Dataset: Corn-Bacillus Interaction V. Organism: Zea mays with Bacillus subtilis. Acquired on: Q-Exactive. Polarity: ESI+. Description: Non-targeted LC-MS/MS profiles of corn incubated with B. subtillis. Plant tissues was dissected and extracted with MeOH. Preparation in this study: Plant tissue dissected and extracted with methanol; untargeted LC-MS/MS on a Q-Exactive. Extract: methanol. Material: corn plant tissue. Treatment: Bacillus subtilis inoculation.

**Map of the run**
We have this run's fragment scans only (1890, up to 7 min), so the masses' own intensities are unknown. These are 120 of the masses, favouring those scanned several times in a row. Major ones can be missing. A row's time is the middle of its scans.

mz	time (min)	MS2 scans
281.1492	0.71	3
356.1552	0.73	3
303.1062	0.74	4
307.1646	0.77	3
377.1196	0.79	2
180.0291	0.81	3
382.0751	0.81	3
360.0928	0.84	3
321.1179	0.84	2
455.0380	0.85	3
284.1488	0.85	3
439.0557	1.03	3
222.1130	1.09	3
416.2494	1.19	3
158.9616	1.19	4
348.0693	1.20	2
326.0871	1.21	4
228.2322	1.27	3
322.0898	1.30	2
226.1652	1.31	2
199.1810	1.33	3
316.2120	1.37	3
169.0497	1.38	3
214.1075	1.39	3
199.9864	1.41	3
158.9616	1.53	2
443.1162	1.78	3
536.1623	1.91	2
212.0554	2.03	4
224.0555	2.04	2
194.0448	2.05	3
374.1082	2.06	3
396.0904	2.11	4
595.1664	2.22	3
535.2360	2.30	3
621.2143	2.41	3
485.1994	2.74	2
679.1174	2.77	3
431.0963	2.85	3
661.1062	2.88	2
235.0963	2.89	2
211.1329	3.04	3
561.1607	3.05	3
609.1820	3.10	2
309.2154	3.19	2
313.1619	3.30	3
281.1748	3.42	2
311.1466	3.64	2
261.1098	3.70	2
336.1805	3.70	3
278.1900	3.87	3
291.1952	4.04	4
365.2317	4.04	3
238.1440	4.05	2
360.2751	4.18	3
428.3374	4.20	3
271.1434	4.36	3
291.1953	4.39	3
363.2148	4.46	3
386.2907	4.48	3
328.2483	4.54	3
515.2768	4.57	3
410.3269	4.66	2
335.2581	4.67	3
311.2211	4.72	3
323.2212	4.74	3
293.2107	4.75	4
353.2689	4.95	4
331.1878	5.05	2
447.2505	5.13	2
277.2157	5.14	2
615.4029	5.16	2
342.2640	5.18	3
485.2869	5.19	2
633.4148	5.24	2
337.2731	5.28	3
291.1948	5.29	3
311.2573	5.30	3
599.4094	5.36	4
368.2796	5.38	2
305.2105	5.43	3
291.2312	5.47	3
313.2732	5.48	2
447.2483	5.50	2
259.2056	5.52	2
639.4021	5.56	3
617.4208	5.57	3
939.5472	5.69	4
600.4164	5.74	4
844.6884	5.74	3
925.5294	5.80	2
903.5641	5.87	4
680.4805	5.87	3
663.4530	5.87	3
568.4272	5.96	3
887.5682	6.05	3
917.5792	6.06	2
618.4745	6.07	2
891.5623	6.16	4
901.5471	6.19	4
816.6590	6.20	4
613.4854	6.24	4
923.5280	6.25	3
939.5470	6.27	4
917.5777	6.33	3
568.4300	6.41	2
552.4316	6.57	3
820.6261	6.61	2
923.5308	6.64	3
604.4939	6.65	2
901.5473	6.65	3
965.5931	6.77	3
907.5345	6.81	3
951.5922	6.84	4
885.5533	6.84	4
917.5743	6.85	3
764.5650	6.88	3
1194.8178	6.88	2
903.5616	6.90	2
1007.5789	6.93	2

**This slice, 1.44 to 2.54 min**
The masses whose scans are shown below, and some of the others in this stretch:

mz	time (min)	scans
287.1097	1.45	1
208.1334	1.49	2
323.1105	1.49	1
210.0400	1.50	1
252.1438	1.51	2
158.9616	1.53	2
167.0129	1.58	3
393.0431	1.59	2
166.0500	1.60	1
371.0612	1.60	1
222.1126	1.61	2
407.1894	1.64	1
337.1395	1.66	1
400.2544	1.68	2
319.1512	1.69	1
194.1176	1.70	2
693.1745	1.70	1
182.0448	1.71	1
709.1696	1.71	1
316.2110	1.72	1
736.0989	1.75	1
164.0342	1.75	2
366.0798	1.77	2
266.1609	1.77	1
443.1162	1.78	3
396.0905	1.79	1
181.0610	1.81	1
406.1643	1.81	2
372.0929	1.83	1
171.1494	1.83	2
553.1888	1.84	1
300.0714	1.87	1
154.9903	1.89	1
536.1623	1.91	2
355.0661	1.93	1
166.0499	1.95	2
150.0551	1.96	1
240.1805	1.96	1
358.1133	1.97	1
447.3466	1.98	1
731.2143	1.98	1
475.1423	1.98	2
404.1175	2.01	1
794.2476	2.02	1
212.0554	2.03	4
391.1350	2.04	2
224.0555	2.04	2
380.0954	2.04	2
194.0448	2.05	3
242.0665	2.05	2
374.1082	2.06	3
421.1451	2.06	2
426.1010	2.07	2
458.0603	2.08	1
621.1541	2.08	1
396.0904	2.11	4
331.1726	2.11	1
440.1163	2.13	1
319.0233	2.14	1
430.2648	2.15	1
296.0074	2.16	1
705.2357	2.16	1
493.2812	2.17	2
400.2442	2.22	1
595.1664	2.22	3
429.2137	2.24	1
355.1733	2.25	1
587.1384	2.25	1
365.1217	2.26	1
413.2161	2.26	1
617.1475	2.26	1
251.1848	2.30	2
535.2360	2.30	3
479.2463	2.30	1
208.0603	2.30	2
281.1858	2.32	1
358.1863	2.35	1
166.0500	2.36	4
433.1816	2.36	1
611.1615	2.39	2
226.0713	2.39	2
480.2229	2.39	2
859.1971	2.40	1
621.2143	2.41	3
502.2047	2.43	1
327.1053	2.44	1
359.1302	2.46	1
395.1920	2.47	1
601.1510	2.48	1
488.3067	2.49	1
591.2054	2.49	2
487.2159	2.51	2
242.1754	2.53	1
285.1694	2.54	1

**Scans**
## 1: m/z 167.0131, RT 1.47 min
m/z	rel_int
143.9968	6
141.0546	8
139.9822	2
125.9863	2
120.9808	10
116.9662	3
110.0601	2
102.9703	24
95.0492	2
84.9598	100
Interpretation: Reads as inorganic or metal-containing ion. (p = 0.80)

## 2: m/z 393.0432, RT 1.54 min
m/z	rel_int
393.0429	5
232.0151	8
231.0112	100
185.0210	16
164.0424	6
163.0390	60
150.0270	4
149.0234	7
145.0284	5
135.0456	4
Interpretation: Tentatively 2-O-Caffeoylhydroxycitric acid, O=C(O)CC(O)(C(=O)O)C(OC(=O)C=Cc1ccc(O)c(O)c1)C(=O)O (C15H14O11, [M+Na]+). (p = 0.59).
Ranked candidates for C15H14O11 [M+Na]+: 2-O-Caffeoylhydroxycitric acid, O=C(O)CC(O)(C(=O)O)C(OC(=O)C=Cc1ccc(O)c(O)c1)C(=O)O: 59%; not listed: 41%
Annotated peaks: 393.0429 precursor; 231.0112 C6H8NaO8+; 185.0210 C9H6NaO3+; 163.0390 C9H7O3+; 149.0234 C8H5O3+; 145.0284 C9H5O2+

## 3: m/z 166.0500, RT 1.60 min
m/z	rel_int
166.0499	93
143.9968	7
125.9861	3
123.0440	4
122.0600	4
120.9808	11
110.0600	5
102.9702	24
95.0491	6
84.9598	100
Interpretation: Probably not a sample metabolite as such: calcium adduct ion, CaC2H12N3O3+. (p = 0.59)

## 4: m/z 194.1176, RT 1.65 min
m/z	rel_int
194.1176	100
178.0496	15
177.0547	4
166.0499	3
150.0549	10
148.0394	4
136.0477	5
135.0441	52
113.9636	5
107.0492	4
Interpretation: C11H16NO2+; most likely C11H15NO2 as [M+H]+. No structure assigned. (p = 0.72).
Annotated peaks: 194.1176 precursor; 150.0549 C8H8NO2+ (loss of C3H8); 135.0441 C8H7O2+ (loss of C3H9N); 107.0492 C7H7O+ (loss of C4H9NO)

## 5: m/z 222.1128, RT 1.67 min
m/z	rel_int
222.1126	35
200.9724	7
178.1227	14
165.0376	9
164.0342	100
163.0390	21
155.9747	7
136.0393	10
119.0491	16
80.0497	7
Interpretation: Best ion formula, uncertain: C12H16NO3+. (p = 0.63).
Annotated peaks: 222.1126 precursor; 178.1227 C11H16NO+ (loss of CO2); 164.0342 C8H6NO3+ (loss of C4H10); 163.0390 C9H7O3+ (loss of C3H9N); 136.0393 C7H6NO2+ (loss of C5H10O); 119.0491 C8H7O+; 80.0497 C5H6N+

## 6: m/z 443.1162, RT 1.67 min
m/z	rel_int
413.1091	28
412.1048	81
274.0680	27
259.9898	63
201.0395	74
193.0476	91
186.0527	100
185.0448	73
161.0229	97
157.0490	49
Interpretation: Formula: undetermined. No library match.

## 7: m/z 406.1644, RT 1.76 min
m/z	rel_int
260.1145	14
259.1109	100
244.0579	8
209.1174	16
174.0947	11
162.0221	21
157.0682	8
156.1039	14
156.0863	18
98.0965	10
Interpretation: C16H28N3O7S+; most likely C16H27N3O7S as [M+H]+. No structure assigned. (p = 0.87). Likely class: Carboxylic acids and derivatives. This scan alone may not settle the call.
Ranked candidates for C16H27N3O7S [M+H]+: CCCC(CC=O)SCC(NC(=O)CCC(N)C(=O)O)C(=O)NCC(=O)O: 30%; not listed: 70%
Annotated peaks: 259.1109 C11H19N2O3S+; 209.1174 C12H17O3+; 174.0947 C8H16NOS+; 162.0221 C5H8NO3S+; 157.0682 C8H13OS+; 98.0965 C6H12N+

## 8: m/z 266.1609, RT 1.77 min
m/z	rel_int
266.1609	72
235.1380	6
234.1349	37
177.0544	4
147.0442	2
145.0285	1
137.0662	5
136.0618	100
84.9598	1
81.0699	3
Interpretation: C12H20N5O2+; most likely C12H19N5O2 as [M+H]+. No structure assigned. (p = 0.97). Likely class: Imidazopyrimidines.
Annotated peaks: 266.1609 precursor; 234.1349 C11H16N5O+ (loss of CH4O); 136.0618 C5H6N5+

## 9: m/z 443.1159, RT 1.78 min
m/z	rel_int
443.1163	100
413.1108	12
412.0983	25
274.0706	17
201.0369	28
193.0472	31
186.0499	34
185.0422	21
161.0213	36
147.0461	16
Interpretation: C17H24NaO12+; most likely C17H24O12 as [M+Na]+. No structure assigned. This scan alone may not settle the call. (p = 0.74).
Annotated peaks: 443.1163 precursor; 412.0983 C16H21NaO11+•; 201.0369 C6H10NaO6+; 193.0472 C8H10NaO4+; 185.0422 C6H10NaO5+; 161.0213 C7H6NaO3+

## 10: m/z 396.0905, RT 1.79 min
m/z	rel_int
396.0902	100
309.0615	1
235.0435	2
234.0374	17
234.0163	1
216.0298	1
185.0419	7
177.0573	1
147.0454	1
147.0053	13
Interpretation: Tentatively DIMBOA + O-Hex, COc1ccc2c(c1)OC(OC1OC(CO)C(O)C(O)C1O)C(=O)N2O or a related isomer (C15H19NO10, [M+Na]+). (p = 0.52).
Annotated peaks: 396.0902 precursor; 309.0615 C14H13O8+; 234.0374 C9H9NNaO5+; 216.0298 C11H6NO4+; 185.0419 C6H10NaO5+; 147.0053 C6H4NaO3+

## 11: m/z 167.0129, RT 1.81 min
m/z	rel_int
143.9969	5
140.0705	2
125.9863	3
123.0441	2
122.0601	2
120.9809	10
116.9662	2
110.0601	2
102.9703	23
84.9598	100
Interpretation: Probably not a sample metabolite as such: calcium adduct ion, CaC5H7N2O2+. (p = 0.89)

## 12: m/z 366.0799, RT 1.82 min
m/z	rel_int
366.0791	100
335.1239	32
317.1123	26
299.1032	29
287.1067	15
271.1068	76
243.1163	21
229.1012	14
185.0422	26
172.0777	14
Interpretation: Probably not a sample metabolite as such: calcium adduct ion, CaC16H22O5S+. (p = 0.51)

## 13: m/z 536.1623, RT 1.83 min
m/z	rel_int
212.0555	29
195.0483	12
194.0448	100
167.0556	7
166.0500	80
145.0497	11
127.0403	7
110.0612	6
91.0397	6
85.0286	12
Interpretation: C21H30NO15+; most likely C21H29NO15 as [M+H]+. No structure assigned. (p = 0.98).
Ranked candidates for C21H29NO15 [M+H]+: DIBOA dihexose, COc1ccc2c(c1)OC(OC1OC(CO)C(O)C(OC3OC(CO)C(O)C(O)C3O)C1O)C(=O)N2O: 14%; COc1ccc2c(c1)OC(OC1OC(CO)C(OC3OC(CO)C(O)C(O)C3O)C(O)C1O)C(=O)N2O (in silico): 4%; not listed: 82%
Annotated peaks: 212.0555 C9H10NO5+; 194.0448 C9H8NO4+; 166.0500 C8H8NO3+; 145.0497 C6H9O4+; 91.0397 C3H7O3+; 85.0286 C4H5O2+

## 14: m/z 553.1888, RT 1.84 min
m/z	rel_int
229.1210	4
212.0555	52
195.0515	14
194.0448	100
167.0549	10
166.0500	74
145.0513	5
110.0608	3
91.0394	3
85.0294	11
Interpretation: Elutes with scan 13, and the two masses fit one molecule, C21H29NO15, as [M+H]+ there and [M+NH4]+ here. Tentatively DIBOA dihexose, COc1ccc2c(c1)OC(OC1OC(CO)C(O)C(OC3OC(CO)C(O)C(O)C3O)C1O)C(=O)N2O or a related isomer (C21H29NO15, [M+NH4]+). (p = 0.53).
Ranked candidates for C21H29NO15 [M+NH4]+: DIBOA dihexose, COc1ccc2c(c1)OC(OC1OC(CO)C(O)C(OC3OC(CO)C(O)C(O)C3O)C1O)C(=O)N2O: 26%; COc1ccc2c(c1)OC(OC1OC(CO)C(O)C(O)C1O)C(=O)N2OC1OC(CO)C(O)C(O)C1O: 13%; COc1ccc2c(c1)OC(OC1OC(COC3OC(CO)C(O)C(O)C3O)C(O)C(O)C1O)C(=O)N2O (in silico): 5%; COc1ccc2c(c1)OC(OC1OC(CO)C(OC3OC(CO)C(O)C(O)C3O)C(O)C1O)C(=O)N2O (in silico): 3%; DIMBOA + O-Hex-Hex, COc1ccc2c(c1)OC(OC1OC(CO)C(O)C(O)C1OC1OC(CO)C(O)C(O)C1O)C(=O)N2O (in silico): 3%; not listed: 50%
Annotated peaks: 229.1210 C15H17O2+; 212.0555 C9H10NO5+; 195.0515 C9H9NO4+•; 194.0448 C9H8NO4+; 166.0500 C8H8NO3+; 85.0294 C4H5O2+

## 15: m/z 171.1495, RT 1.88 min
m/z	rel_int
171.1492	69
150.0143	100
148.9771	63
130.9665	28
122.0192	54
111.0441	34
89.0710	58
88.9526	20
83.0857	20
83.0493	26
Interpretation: Best ion formula, uncertain: C9H19N2O+. This spectrum alone may not be enough to confirm it. Some main peaks are unassigned, so the spectrum may be mixed.

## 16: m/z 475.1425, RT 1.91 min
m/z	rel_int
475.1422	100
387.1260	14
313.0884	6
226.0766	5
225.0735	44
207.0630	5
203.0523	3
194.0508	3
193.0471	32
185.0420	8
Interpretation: C18H28NaO13+; most likely C18H28O13 as [M+Na]+. No structure assigned. (p = 0.97).
Annotated peaks: 475.1422 precursor; 387.1260 C15H24NaO10+ (loss of C3H4O3); 313.0884 C12H18NaO8+; 225.0735 C9H14NaO5+; 207.0630 C9H12NaO4+; 203.0523 C6H12NaO6+; 193.0471 C8H10NaO4+; 185.0420 C6H10NaO5+

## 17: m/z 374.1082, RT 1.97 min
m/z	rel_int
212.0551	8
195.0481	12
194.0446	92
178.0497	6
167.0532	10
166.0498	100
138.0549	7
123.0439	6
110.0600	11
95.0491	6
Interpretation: [M+H]+ of C15H19NO10. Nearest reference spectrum DIMBOA + O-Hex, COc1ccc2c(c1)OC(OC1OC(CO)C(O)C(O)C1O)C(=O)N2O; the fit is partial, so an isomer is as likely.
Annotated peaks: 212.0551 C9H10NO5+; 194.0446 C9H8NO4+; 178.0497 C9H8NO3+; 166.0498 C8H8NO3+; 138.0549 C7H8NO2+; 110.0600 C6H8NO+; 95.0491 C6H7O+

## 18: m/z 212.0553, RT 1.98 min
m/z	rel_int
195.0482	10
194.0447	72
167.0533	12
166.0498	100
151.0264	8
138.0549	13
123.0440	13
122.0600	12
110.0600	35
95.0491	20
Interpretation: Composition C9H10NO5+; not identified further. (p = 1.00).
Annotated peaks: 194.0447 C9H8NO4+ (loss of H2O); 166.0498 C8H8NO3+ (loss of CH2O2); 138.0549 C7H8NO2+ (loss of C2H2O3); 123.0440 C7H7O2+ (loss of C2H3NO3); 122.0600 C7H8NO+ (loss of C2H2O4); 110.0600 C6H8NO+; 95.0491 C6H7O+

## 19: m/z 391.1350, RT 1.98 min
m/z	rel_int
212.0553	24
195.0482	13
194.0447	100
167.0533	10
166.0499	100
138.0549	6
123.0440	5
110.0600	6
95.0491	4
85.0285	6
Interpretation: Appears at about the same time as scan 17, and together they fit one molecule, C15H19NO10, as [M+H]+ there and [M+NH4]+ here. [M+NH4]+ of C15H19NO10: DIMBOA + O-Hex, COc1ccc2c(c1)OC(OC1OC(CO)C(O)C(O)C1O)C(=O)N2O, or an isomer much like it. (p = 0.90).
Annotated peaks: 212.0553 C9H10NO5+; 194.0447 C9H8NO4+; 166.0499 C8H8NO3+; 138.0549 C7H8NO2+; 123.0440 C7H7O2+; 110.0600 C6H8NO+; 85.0285 C4H5O2+

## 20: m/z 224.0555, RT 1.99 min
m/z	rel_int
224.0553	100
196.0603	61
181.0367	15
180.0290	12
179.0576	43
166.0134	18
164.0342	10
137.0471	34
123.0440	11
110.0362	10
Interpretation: Composition C10H10NO5+; not identified further. Possibly formed in the source. (p = 1.00).
Annotated peaks: 224.0553 precursor; 196.0603 C9H10NO4+ (loss of CO); 181.0367 C8H7NO4+•; 180.0290 C8H6NO4+ (loss of C2H4O); 179.0576 C9H9NO3+•; 166.0134 C7H4NO4+ (loss of C3H6O); 164.0342 C8H6NO3+ (loss of C2H4O2); 137.0471 C7H7NO2+•; 123.0440 C7H7O2+; 110.0362 C6H6O2+•

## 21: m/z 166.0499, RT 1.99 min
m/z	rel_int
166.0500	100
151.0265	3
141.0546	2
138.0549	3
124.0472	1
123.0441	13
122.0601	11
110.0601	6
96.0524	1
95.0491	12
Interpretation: [M+H]+ of C8H7NO3. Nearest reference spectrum Coixol, COc1ccc2[nH]c(=O)oc2c1; the fit is partial, so an isomer is as likely.
Annotated peaks: 166.0500 precursor; 151.0265 C7H5NO3+•; 138.0549 C7H8NO2+ (loss of CO); 123.0441 C7H7O2+ (loss of HNCO); 122.0601 C7H8NO+ (loss of CO2); 110.0601 C6H8NO+ (loss of C2O2); 95.0491 C6H7O+ (loss of C2HNO2)

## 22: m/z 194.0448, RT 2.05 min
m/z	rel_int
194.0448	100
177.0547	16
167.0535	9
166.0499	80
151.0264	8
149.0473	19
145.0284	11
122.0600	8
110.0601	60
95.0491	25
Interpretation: Composition C9H8NO4+; not identified further. Possibly formed in the source. (p = 1.00).
Annotated peaks: 194.0448 precursor; 166.0499 C8H8NO3+ (loss of CO); 151.0264 C7H5NO3+•; 149.0473 C8H7NO2+•; 122.0600 C7H8NO+ (loss of C2O3); 110.0601 C6H8NO+ (loss of C3O3); 95.0491 C6H7O+ (loss of C3HNO3)

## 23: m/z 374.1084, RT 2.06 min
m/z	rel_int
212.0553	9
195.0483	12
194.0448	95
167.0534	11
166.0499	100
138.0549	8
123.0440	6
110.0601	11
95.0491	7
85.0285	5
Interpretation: Elutes with scan 19, and the two masses fit one molecule, C15H19NO10, as [M+NH4]+ there and [M+H]+ here. C15H19NO10, [M+H]+: DIMBOA + O-Hex or an isomer (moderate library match). COc1ccc2c(c1)OC(OC1OC(CO)C(O)C(O)C1O)C(=O)N2O.
Annotated peaks: 212.0553 C9H10NO5+; 194.0448 C9H8NO4+; 166.0499 C8H8NO3+; 138.0549 C7H8NO2+; 110.0601 C6H8NO+; 95.0491 C6H7O+; 85.0285 C4H5O2+

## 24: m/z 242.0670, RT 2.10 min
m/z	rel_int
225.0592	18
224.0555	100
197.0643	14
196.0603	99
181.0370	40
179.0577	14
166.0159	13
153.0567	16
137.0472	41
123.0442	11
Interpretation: C10H12NO6+; most likely C10H11NO6 as [M+H]+. No structure assigned. (p = 0.99).
Ranked candidates for C10H11NO6 [M+H]+: 2,4-Dihydroxy-7,8-dimethoxy-2H-1,4-benzoxazin-3(4H)-one, COc1ccc2c(c1OC)OC(O)C(=O)N2O: 15%; 2,4-Dihydroxy-6,7-dimethoxy-2H-1,4-benzoxazin-3(4H)-one, COc1cc2c(cc1OC)N(O)C(=O)C(O)O2: 8%; COc1cc(CC(=O)O)c([N+](=O)[O-])cc1OC: 4%; not listed: 73%
Annotated peaks: 224.0555 C10H10NO5+ (loss of H2O); 196.0603 C9H10NO4+ (loss of CH2O2); 181.0370 C8H7NO4+•; 179.0577 C9H9NO3+•; 137.0472 C7H7NO2+•; 123.0442 C7H7O2+

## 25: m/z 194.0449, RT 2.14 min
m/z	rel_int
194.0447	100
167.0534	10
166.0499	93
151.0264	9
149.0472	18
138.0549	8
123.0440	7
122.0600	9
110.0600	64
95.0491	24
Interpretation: Composition C9H8NO4+; not identified further. (p = 1.00).
Annotated peaks: 194.0447 precursor; 166.0499 C8H8NO3+ (loss of CO); 149.0472 C8H7NO2+•; 138.0549 C7H8NO2+ (loss of C2O2); 123.0440 C7H7O2+ (loss of C2HNO2); 122.0600 C7H8NO+ (loss of C2O3); 110.0600 C6H8NO+ (loss of C3O3); 95.0491 C6H7O+ (loss of C3HNO3)

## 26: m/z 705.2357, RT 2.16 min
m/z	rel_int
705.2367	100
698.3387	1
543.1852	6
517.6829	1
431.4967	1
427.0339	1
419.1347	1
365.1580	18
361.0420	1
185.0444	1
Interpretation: C32H42NaO16+; most likely C32H42O16 as [M+Na]+. No structure assigned. (p = 0.94).
Annotated peaks: 705.2367 precursor; 419.1347 C21H23O9+; 361.0420 C13H13O12+; 185.0444 C8H9O5+

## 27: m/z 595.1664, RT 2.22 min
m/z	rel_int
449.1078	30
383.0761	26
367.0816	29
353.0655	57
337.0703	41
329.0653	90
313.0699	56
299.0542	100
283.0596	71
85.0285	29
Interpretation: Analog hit: Neoeriocitrin | CC1OC(OC2C(Oc3cc(O)c4c(c3)OC(c3ccc(O)c(O)c3)CC4=O)OC(CO)C(O)C2O)C(O)C(O)C1O | [M+H-H2O]+ | delta +15.9949 | +O. That gives C27H31O15+. Most simply an extra oxygen (hydroxylated or oxidized form), position undetermined. The link is tentative.
Annotated peaks: 449.1078 C21H21O11+; 383.0761 C20H15O8+; 367.0816 C20H15O7+; 353.0655 C19H13O7+; 337.0703 C19H13O6+; 329.0653 C17H13O7+; 313.0699 C17H13O6+; 299.0542 C16H11O6+; 283.0596 C16H11O5+; 85.0285 C4H5O2+

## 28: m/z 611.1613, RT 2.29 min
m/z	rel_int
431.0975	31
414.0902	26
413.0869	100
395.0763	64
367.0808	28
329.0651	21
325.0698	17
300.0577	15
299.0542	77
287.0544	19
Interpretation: Composition C27H31O16+; not identified further. (p = 1.00). Likely class: Flavonoids.
Annotated peaks: 431.0975 C21H19O10+; 413.0869 C21H17O9+; 367.0808 C20H15O7+; 329.0651 C17H13O7+; 325.0698 C18H13O6+; 299.0542 C16H11O6+; 287.0544 C15H11O6+

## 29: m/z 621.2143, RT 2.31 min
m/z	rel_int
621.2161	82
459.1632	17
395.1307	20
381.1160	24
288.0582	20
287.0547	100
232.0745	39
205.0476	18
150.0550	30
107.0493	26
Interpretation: Tentatively COc1cc(C=CCO)cc(OC)c1OC(CO)C(O)c1cc(OC)c(OC2OC(CO)C(O)C(O)C2O)c(OC)c1 or a related isomer (C28H38O14, [M+Na]+). (p = 0.51).
Ranked candidates for C28H38O14 [M+Na]+: COc1cc(C=CCO)cc(OC)c1OC(CO)C(O)c1cc(OC)c(OC2OC(CO)C(O)C(O)C2O)c(OC)c1: 7%; COc1cc(C(O)C(COC2OC(CO)C(O)C(O)C2O)Oc2c(OC)cc(CC=CO)cc2OC)cc(OC)c1O: 5%; not listed: 88%
Annotated peaks: 621.2161 precursor; 459.1632 C22H28NaO9+; 395.1307 C17H24NaO9+; 287.0547 C15H11O6+; 232.0745 C13H12O4+•; 205.0476 C9H10NaO4+; 107.0493 C7H7O+

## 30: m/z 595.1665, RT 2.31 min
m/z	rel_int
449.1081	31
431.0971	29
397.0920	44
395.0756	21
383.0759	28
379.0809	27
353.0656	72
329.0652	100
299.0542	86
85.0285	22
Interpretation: Level 3: related to the [M+H-H2O]+ ion of Neoeriocitrin, CC1OC(OC2C(Oc3cc(O)c4c(c3)OC(c3ccc(O)c(O)c3)CC4=O)OC(CO)C(O)C2O)C(O)C(O)C1O, with +O (+15.9949 Da). That gives C27H31O15+. Most simply an extra oxygen (hydroxylated or oxidized form), position undetermined. The link is tentative.
Annotated peaks: 449.1081 C21H21O11+; 431.0971 C21H19O10+; 397.0920 C21H17O8+; 383.0759 C20H15O8+; 353.0656 C19H13O7+; 329.0652 C17H13O7+; 299.0542 C16H11O6+; 85.0285 C4H5O2+

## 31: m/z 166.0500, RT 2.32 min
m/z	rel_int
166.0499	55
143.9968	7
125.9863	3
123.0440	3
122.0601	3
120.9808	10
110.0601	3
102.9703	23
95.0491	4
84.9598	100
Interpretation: Best ion formula, uncertain: C8H8NO3+. Possibly formed in the source. Some main peaks are unassigned, so the spectrum may be mixed.

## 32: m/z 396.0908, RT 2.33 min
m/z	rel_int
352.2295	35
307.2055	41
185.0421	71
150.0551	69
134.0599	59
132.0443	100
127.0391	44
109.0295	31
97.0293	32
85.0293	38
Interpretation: This mass peaks at the same time as that of scan 19, and the two masses fit one molecule, C15H19NO10, as [M+NH4]+ there and [M+Na]+ here. Tentatively DIMBOA + O-Hex, COc1ccc2c(c1)OC(OC1OC(CO)C(O)C(O)C1O)C(=O)N2O or a related isomer (C15H19NO10, [M+Na]+). This scan alone may not settle the call. (p = 0.62).
Annotated peaks: 185.0421 C6H10NaO5+; 150.0551 C8H8NO2+; 134.0599 C8H8NO+; 132.0443 C8H6NO+; 127.0391 C6H7O3+; 97.0293 C5H5O2+; 85.0293 C4H5O2+

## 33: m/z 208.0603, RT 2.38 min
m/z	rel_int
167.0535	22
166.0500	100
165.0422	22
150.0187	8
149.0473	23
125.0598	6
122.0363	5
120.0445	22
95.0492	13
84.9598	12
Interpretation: Best ion formula, uncertain: C10H10NO4+. (p = 0.81).
Annotated peaks: 166.0500 C8H8NO3+ (loss of C2H2O); 165.0422 C8H7NO3+•; 150.0187 C7H4NO3+ (loss of C3H6O); 149.0473 C8H7NO2+•; 125.0598 C7H9O2+ (loss of C3HNO2); 120.0445 C7H6NO+ (loss of C3H4O3); 95.0492 C6H7O+

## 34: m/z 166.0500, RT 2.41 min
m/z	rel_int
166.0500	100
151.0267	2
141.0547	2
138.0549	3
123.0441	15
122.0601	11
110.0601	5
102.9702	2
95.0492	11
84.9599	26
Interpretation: Composition C8H8NO3+; not identified further. (p = 1.00). Likely class: Benzoxazoles. Possibly formed in the source.
Annotated peaks: 166.0500 precursor; 138.0549 C7H8NO2+ (loss of CO); 123.0441 C7H7O2+ (loss of HNCO); 122.0601 C7H8NO+ (loss of CO2); 110.0601 C6H8NO+ (loss of C2O2); 95.0492 C6H7O+ (loss of C2HNO2)

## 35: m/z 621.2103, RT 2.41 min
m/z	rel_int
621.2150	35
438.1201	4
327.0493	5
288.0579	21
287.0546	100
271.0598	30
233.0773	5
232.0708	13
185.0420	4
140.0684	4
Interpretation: C28H38NaO14+; most likely C28H38O14 as [M+Na]+. No structure assigned. (p = 0.97).
Ranked candidates for C28H38O14 [M+Na]+: COc1cc(C(O)C(COC2OC(CO)C(O)C(O)C2O)Oc2c(OC)cc(CC=CO)cc2OC)cc(OC)c1O: 10%; COc1cc(C(OC2OC(CO)C(O)C(O)C2O)C(CO)Oc2c(OC)cc(C=CCO)cc2OC)cc(OC)c1O: 9%; COc1cc(C=CCO)cc(OC)c1OC(CO)C(O)c1cc(OC)c(OC2OC(CO)C(O)C(O)C2O)c(OC)c1: 4%; not listed: 77%
Annotated peaks: 621.2150 precursor; 271.0598 C15H11O5+; 233.0773 C11H14NaO4+; 232.0708 C11H13NaO4+•; 185.0420 C6H10NaO5+

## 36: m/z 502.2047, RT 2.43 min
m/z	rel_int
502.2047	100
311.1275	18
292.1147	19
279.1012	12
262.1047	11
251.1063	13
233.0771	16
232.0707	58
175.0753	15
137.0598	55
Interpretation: Composition C24H33NNaO9+; not identified further. This ion alone may not settle the call. (p = 0.94).
Annotated peaks: 502.2047 precursor; 292.1147 C13H19NNaO5+; 262.1047 C12H17NNaO4+; 251.1063 C17H15O2+; 233.0771 C11H14NaO4+; 232.0707 C11H13NaO4+•; 175.0753 C11H11O2+; 137.0598 C8H9O2+

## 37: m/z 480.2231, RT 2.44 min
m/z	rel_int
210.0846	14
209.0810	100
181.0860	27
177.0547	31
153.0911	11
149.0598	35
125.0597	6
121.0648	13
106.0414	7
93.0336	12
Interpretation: C24H34NO9+; most likely C24H30O9 as [M+NH4]+. No structure assigned. (p = 0.96).
Annotated peaks: 209.0810 C11H13O4+; 181.0860 C10H13O3+; 177.0547 C10H9O3+; 153.0911 C9H13O2+; 149.0598 C9H9O2+; 125.0597 C7H9O2+; 121.0648 C8H9O+; 93.0336 C6H5O+

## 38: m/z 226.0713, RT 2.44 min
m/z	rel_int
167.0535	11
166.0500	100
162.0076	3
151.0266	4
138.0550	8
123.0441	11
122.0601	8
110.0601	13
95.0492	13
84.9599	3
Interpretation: Composition C10H12NO5+; not identified further. (p = 1.00).
Annotated peaks: 166.0500 C8H8NO3+ (loss of C2H4O2); 138.0550 C7H8NO2+ (loss of C3H4O3); 123.0441 C7H7O2+; 122.0601 C7H8NO+; 110.0601 C6H8NO+; 95.0492 C6H7O+

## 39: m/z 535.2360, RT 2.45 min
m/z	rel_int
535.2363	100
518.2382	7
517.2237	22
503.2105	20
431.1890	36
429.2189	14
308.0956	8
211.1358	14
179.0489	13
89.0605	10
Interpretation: Losses from the precursor: H2O to 517.2237, CH4O to 503.2105. Small ions: 89.0605 C4H9O2+. Commonly read as 89.0605 (polyethylene glycol unit), though other structures fit. Formula: undetermined. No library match.

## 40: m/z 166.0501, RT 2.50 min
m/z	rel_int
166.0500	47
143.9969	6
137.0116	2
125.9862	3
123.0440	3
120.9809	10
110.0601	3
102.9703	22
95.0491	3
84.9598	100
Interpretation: Composition C8H8NO3+; not identified further. Possibly formed in the source. Some main peaks are unassigned, so the spectrum may be mixed.

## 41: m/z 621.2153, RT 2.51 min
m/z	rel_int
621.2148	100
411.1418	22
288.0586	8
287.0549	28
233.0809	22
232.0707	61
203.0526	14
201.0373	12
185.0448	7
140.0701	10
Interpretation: C28H38NaO14+; most likely C28H38O14 as [M+Na]+. No structure assigned. (p = 0.98).
Ranked candidates for C28H38O14 [M+Na]+: COc1cc(C(OC2OC(CO)C(O)C(O)C2O)C(CO)Oc2c(OC)cc(C=CCO)cc2OC)cc(OC)c1O: 9%; COc1cc(C(O)C(COC2OC(CO)C(O)C(O)C2O)Oc2c(OC)cc(CC=CO)cc2OC)cc(OC)c1O: 7%; not listed: 84%
Annotated peaks: 621.2148 precursor; 411.1418 C21H24NaO7+; 287.0549 C15H11O6+; 233.0809 C13H13O4+; 232.0707 C11H13NaO4+•; 203.0526 C6H12NaO6+; 201.0373 C6H10NaO6+; 185.0448 C8H9O5+

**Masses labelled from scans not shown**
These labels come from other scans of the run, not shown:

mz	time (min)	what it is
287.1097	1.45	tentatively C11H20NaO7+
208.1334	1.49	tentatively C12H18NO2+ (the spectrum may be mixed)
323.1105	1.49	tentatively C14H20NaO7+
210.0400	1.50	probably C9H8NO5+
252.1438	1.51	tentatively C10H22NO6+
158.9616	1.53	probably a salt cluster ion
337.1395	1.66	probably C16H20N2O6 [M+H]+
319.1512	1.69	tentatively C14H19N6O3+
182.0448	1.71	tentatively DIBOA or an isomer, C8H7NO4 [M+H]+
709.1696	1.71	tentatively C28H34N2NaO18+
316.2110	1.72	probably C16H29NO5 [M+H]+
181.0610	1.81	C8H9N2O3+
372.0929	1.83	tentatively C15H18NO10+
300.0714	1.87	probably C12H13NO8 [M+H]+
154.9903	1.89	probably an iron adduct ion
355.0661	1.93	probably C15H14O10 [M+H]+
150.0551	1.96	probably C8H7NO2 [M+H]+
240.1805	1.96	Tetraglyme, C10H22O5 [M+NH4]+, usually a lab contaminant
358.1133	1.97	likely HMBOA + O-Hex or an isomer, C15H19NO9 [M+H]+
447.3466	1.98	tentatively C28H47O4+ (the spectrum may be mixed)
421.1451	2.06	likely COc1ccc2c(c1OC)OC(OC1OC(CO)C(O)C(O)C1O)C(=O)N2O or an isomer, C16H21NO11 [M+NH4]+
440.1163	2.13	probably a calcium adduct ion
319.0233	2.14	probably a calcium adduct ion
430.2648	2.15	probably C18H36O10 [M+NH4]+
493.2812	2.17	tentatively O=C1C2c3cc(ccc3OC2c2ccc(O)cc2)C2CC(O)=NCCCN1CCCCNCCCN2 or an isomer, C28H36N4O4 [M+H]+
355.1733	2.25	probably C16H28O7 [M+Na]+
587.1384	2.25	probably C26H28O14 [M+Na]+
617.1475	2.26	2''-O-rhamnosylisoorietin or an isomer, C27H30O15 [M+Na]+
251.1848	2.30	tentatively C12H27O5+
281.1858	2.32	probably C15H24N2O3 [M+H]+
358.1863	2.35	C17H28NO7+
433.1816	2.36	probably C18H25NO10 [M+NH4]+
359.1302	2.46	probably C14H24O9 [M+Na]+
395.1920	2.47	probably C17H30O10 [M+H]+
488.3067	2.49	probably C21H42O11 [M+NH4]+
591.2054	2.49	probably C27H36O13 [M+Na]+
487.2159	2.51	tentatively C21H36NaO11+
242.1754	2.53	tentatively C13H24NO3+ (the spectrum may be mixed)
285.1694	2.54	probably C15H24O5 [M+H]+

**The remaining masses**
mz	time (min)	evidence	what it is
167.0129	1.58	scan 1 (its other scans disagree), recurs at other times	probably an inorganic or metal-containing ion (perhaps background, or a peak's tail)
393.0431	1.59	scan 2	tentatively 2-O-Caffeoylhydroxycitric acid, C15H14O11 [M+Na]+
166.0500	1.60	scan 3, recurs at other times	probably a calcium adduct ion (perhaps background, or a peak's tail)
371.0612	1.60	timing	probably [M+H]+ of the molecule that gives 393.0431 (tentatively 2-O-Caffeoylhydroxycitric acid)
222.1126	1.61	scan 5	tentatively C12H16NO3+
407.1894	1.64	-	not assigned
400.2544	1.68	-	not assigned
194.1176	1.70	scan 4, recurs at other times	probably C11H15NO2 [M+H]+ (perhaps background, or a peak's tail)
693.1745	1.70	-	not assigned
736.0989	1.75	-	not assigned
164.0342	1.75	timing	probably [M+H-H2O]+ of the molecule that gives 182.0448 (tentatively DIBOA or an isomer)
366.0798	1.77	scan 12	probably a calcium adduct ion
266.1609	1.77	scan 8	probably C12H19N5O2 [M+H]+
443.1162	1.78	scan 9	probably C17H24O12 [M+Na]+
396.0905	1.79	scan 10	tentatively DIMBOA + O-Hex or an isomer, C15H19NO10 [M+Na]+
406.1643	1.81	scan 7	probably C16H27N3O7S [M+H]+
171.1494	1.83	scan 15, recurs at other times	tentatively C9H19N2O+ (the spectrum may be mixed) (perhaps background, or a peak's tail)
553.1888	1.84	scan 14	tentatively DIBOA dihexose or an isomer, C21H29NO15 [M+NH4]+
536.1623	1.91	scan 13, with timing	probably [M+H]+ of the molecule that gives 553.1888 (tentatively DIBOA dihexose or an isomer)
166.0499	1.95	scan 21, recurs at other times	tentatively Coixol or an isomer, C8H7NO3 [M+H]+ (perhaps background, or a peak's tail)
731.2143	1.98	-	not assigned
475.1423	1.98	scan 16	probably C18H28O13 [M+Na]+
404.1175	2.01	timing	probably [M+H]+ of the molecule that gives 421.1451 (C16H21NO11)
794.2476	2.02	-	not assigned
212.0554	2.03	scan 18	C9H10NO5+
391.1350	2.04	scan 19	DIMBOA + O-Hex or an isomer, C15H19NO10 [M+NH4]+
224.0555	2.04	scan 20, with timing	probably [M+H-H2O]+ of the molecule that gives 242.0665 (C10H11NO6)
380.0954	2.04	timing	probably [M+Na]+ of the molecule that gives 358.1133 (likely HMBOA + O-Hex or an isomer)
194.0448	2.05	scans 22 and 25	C9H8NO4+
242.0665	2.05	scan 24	probably C10H11NO6 [M+H]+
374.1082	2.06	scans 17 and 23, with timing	probably [M+H]+ of the molecule that gives 391.1350 (DIMBOA + O-Hex or an isomer)
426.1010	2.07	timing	probably [M+Na]+ of the molecule that gives 421.1451 (C16H21NO11)
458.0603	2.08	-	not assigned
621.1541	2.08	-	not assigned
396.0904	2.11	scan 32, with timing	probably [M+Na]+ of the molecule that gives 391.1350 (DIMBOA + O-Hex or an isomer)
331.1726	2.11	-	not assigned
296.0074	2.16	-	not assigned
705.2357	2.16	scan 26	probably C32H42O16 [M+Na]+
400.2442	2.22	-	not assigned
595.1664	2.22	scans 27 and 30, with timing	probably [M+H]+ of the molecule that gives 617.1475 (2''-O-rhamnosylisoorietin or an isomer)
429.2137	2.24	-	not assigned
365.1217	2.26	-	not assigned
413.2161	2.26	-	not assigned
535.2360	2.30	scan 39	not assigned
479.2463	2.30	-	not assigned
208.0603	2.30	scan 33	tentatively C10H10NO4+
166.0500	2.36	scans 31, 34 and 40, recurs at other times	tentatively C8H8NO3+ (the spectrum may be mixed) (perhaps background, or a peak's tail)
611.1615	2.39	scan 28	C27H31O16+
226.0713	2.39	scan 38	C10H12NO5+
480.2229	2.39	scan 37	probably C24H30O9 [M+NH4]+
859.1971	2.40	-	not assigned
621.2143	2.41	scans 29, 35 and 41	tentatively COc1cc(C=CCO)cc(OC)c1OC(CO)C(O)c1cc(OC)c(OC2OC(CO)C(O)C(O)C2O)c(OC)c1 or an isomer, C28H38O14 [M+Na]+
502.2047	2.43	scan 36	probably C24H33NNaO9+
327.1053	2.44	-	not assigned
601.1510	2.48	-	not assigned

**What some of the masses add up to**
- At 1.59 min, 2 masses probably come from one molecule, tentatively 2-O-Caffeoylhydroxycitric acid (C15H14O11): 393.0431 [M+Na]+ and 371.0612 [M+H]+.
- At 1.71 min, 2 masses probably come from one molecule, tentatively DIBOA or an isomer (C8H7NO4): 182.0448 [M+H]+ and 164.0342 [M+H-H2O]+.
- At 1.84 min, 2 masses probably come from one molecule, tentatively DIBOA dihexose or an isomer (C21H29NO15): 553.1888 [M+NH4]+ and 536.1623 [M+H]+.
- At 1.97 min, 2 masses probably come from one molecule, likely HMBOA + O-Hex or an isomer (C15H19NO9): 358.1133 [M+H]+ and 380.0954 [M+Na]+.
- At 2.04 min, 3 masses probably come from one molecule, DIMBOA + O-Hex or an isomer (C15H19NO10): 391.1350 [M+NH4]+, 374.1082 [M+H]+ and 396.0904 [M+Na]+.
- At 2.05 min, 2 masses probably come from one molecule, C10H11NO6: 242.0665 [M+H]+ and 224.0555 [M+H-H2O]+.
- At 2.06 min, 3 masses probably come from one molecule, likely COc1ccc2c(c1OC)OC(OC1OC(CO)C(O)C(O)C1O)C(=O)N2O or an isomer (C16H21NO11): 421.1451 [M+NH4]+, 404.1175 [M+H]+ and 426.1010 [M+Na]+.
- At 2.26 min, 2 masses probably come from one molecule, 2''-O-rhamnosylisoorietin or an isomer (C27H30O15): 617.1475 [M+Na]+ and 595.1664 [M+H]+.